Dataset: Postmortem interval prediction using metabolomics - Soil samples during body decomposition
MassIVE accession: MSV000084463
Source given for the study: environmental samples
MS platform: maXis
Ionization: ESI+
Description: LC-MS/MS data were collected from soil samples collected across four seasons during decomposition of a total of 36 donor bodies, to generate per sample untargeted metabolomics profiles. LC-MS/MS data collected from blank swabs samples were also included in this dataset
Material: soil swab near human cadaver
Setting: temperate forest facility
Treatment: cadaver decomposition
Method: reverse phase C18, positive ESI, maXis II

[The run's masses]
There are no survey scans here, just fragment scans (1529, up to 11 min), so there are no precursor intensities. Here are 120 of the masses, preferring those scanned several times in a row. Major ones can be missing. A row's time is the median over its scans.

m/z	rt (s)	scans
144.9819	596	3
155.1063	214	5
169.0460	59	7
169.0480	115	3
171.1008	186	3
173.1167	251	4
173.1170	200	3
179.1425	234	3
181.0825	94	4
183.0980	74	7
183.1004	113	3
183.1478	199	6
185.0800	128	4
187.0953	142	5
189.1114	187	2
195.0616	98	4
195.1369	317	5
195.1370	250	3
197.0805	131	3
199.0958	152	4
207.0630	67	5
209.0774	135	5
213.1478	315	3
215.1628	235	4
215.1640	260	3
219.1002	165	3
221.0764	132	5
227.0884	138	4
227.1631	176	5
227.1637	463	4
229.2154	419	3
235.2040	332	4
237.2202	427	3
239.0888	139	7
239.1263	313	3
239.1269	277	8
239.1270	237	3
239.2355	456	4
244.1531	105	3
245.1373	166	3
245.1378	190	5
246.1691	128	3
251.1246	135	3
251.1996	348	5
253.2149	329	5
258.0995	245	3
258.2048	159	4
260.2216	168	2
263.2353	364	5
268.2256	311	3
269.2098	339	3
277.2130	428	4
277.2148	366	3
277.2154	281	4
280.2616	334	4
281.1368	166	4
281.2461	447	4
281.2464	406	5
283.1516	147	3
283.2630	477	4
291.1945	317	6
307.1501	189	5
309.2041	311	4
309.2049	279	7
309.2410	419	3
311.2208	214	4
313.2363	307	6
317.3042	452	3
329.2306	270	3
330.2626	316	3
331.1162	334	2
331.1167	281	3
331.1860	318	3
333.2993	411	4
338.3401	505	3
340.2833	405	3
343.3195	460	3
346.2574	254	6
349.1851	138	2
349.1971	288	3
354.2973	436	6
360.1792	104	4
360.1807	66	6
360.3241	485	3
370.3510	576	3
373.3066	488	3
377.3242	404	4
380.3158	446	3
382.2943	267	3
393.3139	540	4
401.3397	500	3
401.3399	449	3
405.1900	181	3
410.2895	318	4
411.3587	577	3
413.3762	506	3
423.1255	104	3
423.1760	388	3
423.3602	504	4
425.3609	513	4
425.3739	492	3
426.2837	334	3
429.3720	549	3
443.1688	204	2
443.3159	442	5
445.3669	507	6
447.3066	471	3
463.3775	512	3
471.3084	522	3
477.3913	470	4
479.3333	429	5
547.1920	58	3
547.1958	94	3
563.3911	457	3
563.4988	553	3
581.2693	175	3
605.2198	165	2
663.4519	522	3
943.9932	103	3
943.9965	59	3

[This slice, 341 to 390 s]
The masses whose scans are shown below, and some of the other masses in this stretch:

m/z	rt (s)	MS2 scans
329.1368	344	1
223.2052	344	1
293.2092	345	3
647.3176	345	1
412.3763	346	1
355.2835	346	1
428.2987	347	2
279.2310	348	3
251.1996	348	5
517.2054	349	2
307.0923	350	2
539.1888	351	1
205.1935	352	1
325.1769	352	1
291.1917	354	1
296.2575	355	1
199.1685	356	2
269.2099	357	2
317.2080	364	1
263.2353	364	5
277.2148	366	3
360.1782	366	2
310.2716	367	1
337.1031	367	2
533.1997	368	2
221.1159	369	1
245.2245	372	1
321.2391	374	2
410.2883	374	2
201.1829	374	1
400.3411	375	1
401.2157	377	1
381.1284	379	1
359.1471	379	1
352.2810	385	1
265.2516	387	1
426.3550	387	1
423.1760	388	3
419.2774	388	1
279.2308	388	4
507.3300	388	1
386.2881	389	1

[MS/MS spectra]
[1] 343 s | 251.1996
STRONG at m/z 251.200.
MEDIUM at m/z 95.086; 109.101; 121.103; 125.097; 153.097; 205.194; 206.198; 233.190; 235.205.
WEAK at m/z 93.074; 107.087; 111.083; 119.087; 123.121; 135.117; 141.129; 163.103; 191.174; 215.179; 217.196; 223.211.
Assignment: Composition C16H27O2+; not identified further. Estimated probability 1.00.
Annotated peaks: 95.086 C7H11+ | 107.087 C8H11+ | 109.101 C8H13+ | 119.087 C9H11+ | 121.103 C9H13+ | 125.097 C8H13O+ | 135.117 C10H15+ | 141.129 C9H17O+ | 205.194 C15H25+ | 215.179 C16H23+ | 233.190 C16H25O+ | 251.200 C16H27O2+ (precursor)

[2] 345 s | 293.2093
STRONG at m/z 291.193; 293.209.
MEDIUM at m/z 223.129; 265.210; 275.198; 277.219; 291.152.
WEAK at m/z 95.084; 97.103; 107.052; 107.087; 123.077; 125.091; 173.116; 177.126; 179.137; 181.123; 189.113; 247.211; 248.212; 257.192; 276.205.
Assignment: Ion formula probably C18H29O3+. A better scan would help confirm this.

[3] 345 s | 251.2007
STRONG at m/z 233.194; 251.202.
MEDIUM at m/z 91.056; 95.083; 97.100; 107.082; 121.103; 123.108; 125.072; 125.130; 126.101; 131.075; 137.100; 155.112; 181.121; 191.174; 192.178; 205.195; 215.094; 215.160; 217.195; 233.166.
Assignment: Ion formula probably C16H27O2+.

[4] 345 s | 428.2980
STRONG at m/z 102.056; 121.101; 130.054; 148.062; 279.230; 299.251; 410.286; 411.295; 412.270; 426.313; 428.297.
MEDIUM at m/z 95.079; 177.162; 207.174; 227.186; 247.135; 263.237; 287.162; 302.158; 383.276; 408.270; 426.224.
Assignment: Neutral losses: H2O to 410.286, CH3NO to 383.276. Fragments with one fitting formula: 102.056 C4H8NO2+.

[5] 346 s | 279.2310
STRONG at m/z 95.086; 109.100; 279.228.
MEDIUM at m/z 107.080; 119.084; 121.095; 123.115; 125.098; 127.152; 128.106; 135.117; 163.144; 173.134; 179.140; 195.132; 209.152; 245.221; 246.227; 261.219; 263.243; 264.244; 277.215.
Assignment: Neutral losses: H2O to 261.219.

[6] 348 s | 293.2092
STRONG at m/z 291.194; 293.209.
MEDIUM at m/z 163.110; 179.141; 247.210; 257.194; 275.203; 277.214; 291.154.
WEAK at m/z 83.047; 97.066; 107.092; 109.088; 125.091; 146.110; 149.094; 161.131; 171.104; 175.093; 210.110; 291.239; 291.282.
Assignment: Composition C18H29O3+; not identified further. A better scan would help confirm this.

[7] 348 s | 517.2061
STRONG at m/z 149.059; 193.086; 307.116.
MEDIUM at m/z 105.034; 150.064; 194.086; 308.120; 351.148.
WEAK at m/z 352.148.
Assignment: Ion formula probably C27H33O10+. A better scan would help confirm this. Estimated probability 0.87.
Annotated peaks: 105.034 C7H5O+ | 149.059 C9H9O2+ | 193.086 C11H13O3+ | 307.116 C16H19O6+
Chance of each structure for C27H32O10 [M+H]+: O=C(CCCC(=O)OCCOCCOC(=O)c1ccccc1)OCCOCCOC(=O)c1ccccc1 (in silico) 12% | CC(C)(C(=O)OCCOCCOC(=O)c1ccccc1)C(=O)OCCOCCOC(=O)c1ccccc1 (in silico) 3% | not listed 85%

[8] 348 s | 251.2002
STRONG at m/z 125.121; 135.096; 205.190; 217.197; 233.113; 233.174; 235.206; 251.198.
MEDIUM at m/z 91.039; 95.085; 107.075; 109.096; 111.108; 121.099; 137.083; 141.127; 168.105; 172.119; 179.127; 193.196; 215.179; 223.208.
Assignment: Composition C16H27O2+; not identified further. A better scan would help confirm this.

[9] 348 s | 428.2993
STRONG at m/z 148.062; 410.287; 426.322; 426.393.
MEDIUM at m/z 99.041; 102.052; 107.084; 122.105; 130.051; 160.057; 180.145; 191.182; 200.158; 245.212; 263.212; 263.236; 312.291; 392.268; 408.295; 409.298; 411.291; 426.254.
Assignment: Ion formula probably C23H42NO6+. Estimated probability 0.55.
Annotated peaks: 107.084 C8H11+ | 130.051 C5H8NO3+ | 148.062 C5H10NO4+ | 245.212 C14H29O3+ | 263.236 C18H31O+ | 312.291 C19H38NO2+ | 410.287 C23H40NO5+

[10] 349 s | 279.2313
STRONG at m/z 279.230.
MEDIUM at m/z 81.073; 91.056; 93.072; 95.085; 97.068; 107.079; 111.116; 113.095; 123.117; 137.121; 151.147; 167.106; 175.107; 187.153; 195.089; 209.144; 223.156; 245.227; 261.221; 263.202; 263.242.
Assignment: Composition C18H31O2+; not identified further.

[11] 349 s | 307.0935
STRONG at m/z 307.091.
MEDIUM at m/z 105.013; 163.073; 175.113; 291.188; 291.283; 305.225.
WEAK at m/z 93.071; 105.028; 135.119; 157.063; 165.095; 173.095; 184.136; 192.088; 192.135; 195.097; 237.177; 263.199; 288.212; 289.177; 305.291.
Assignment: Ion formula probably C17H16NaO4+. A better scan would help confirm this.

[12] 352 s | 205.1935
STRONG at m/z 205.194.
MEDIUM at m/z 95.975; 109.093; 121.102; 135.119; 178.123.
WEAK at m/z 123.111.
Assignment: Ion formula probably C15H25+. Estimated probability 0.52.
Annotated peaks: 121.102 C9H13+ | 135.119 C10H15+ | 205.194 C15H25+ (precursor)

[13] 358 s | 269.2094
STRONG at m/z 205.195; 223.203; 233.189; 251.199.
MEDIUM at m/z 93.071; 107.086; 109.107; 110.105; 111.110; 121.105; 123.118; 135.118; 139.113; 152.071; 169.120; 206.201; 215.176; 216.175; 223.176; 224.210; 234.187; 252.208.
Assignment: Composition C16H29O3+; not identified further. Estimated probability 0.99.
Annotated peaks: 93.071 C7H9+ | 107.086 C8H11+ | 123.118 C9H15+ | 135.118 C10H15+ | 139.113 C9H15O+ | 169.120 C10H17O2+ | 205.195 C15H25+ | 223.203 C15H27O+ | 233.189 C16H25O+ | 251.199 C16H27O2+

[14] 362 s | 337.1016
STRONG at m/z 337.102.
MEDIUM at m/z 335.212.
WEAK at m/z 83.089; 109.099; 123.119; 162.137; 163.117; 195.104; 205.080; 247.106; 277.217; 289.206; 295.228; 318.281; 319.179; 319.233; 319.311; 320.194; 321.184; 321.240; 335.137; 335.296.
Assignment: Composition C18H18NaO5+; not identified further. This ion alone may not settle the call.

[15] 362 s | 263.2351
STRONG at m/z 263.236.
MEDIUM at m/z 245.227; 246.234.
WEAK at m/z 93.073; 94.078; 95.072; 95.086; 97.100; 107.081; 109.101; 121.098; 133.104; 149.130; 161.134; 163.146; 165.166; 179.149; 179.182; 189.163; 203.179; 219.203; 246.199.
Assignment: Composition C18H31O+; not identified further. Estimated probability 0.96.
Annotated peaks: 95.086 C7H11+ | 97.100 C7H13+ | 109.101 C8H13+ | 161.134 C12H17+ | 163.146 C12H19+ | 189.163 C14H21+ | 203.179 C15H23+ | 245.227 C18H29+ | 263.236 C18H31O+ (precursor)

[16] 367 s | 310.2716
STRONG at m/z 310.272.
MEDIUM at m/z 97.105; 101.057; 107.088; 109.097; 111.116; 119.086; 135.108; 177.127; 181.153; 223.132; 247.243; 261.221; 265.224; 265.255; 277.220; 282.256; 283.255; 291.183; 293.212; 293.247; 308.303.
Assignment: Neutral losses: NH3 to 293.247. Fragments with one fitting formula: 111.116 C8H15+.

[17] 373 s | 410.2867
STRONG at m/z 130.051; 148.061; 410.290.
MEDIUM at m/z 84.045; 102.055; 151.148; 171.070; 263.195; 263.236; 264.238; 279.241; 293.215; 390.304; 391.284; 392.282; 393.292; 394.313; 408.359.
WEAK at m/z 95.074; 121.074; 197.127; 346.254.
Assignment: Likely formula C23H39NO5 ([M+H]+, ion C23H40NO5+). Estimated probability 0.81.
Annotated peaks: 84.045 C4H6NO+ | 102.055 C4H8NO2+ | 130.051 C5H8NO3+ | 148.061 C5H10NO4+ | 151.148 C11H19+ | 263.236 C18H31O+ | 392.282 C23H38NO4+ | 410.290 C23H40NO5+ (precursor)

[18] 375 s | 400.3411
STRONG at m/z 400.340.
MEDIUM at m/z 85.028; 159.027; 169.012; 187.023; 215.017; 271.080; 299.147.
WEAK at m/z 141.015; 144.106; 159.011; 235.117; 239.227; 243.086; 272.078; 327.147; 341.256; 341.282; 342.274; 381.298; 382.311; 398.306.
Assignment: Ion formula probably C23H46NO4+.

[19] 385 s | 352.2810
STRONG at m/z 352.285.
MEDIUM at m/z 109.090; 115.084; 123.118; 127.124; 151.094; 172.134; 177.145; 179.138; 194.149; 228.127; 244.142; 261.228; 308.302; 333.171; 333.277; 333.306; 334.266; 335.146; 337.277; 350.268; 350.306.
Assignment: Fragments with one fitting formula: 127.124 C7H15N2+, 123.118 C9H15+.

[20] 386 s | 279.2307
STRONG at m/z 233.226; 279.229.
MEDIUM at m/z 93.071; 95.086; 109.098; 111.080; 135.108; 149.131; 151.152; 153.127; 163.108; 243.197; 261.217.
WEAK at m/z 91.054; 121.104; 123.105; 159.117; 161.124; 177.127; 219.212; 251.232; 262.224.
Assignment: Composition C18H31O2+; not identified further. Estimated probability 0.98.
Annotated peaks: 91.054 C7H7+ | 93.071 C7H9+ | 95.086 C7H11+ | 111.080 C7H11O+ | 149.131 C11H17+ | 153.127 C10H17O+ | 177.127 C12H17O+ | 219.212 C16H27+ | 233.226 C17H29+ | 279.229 C18H31O2+ (precursor)

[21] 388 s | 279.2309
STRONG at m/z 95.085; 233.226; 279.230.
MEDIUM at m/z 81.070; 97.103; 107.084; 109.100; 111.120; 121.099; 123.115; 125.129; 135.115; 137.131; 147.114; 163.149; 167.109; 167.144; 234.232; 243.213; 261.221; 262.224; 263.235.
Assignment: Composition C18H31O2+; not identified further. Estimated probability 1.00.
Annotated peaks: 81.070 C6H9+ | 95.085 C7H11+ | 97.103 C7H13+ | 107.084 C8H11+ | 109.100 C8H13+ | 123.115 C9H15+ | 135.115 C10H15+ | 137.131 C10H17+ | 163.149 C12H19+ | 167.144 C11H19O+ | 233.226 C17H29+ | 243.213 C18H27+ | 261.221 C18H29O+ | 279.230 C18H31O2+ (precursor)

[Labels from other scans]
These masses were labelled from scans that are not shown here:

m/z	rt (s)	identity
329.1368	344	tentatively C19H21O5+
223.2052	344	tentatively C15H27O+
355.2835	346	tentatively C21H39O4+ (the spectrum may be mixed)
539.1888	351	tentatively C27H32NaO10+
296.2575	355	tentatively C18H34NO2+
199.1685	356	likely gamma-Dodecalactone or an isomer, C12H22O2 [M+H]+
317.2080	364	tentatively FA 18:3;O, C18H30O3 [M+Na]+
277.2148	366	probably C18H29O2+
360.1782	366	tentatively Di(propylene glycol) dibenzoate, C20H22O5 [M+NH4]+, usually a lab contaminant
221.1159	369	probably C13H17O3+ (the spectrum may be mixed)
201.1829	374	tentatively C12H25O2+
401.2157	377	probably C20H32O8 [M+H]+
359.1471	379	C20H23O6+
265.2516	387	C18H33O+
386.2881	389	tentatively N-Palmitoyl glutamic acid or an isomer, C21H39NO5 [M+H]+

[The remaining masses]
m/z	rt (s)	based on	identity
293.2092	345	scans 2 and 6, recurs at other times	tentatively C18H29O3+ (perhaps background, or a peak's tail)
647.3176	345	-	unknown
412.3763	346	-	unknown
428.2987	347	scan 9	tentatively C23H42NO6+
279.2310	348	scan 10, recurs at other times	probably C18H31O2+ (perhaps background, or a peak's tail)
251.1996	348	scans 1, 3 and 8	C16H27O2+
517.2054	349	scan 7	tentatively C27H33O10+
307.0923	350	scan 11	tentatively C17H16NaO4+
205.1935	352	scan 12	tentatively C15H25+
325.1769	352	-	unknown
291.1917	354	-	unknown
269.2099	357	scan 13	C16H29O3+
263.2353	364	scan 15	C18H31O+
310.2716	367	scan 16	unknown
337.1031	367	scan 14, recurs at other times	probably C18H18NaO5+ (perhaps background, or a peak's tail)
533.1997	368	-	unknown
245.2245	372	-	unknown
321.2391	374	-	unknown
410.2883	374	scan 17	probably C23H39NO5 [M+H]+
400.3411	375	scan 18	tentatively C23H46NO4+
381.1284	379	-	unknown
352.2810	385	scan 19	unknown
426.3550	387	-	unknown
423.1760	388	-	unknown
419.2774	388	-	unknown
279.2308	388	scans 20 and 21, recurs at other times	C18H31O2+ (perhaps background, or a peak's tail)
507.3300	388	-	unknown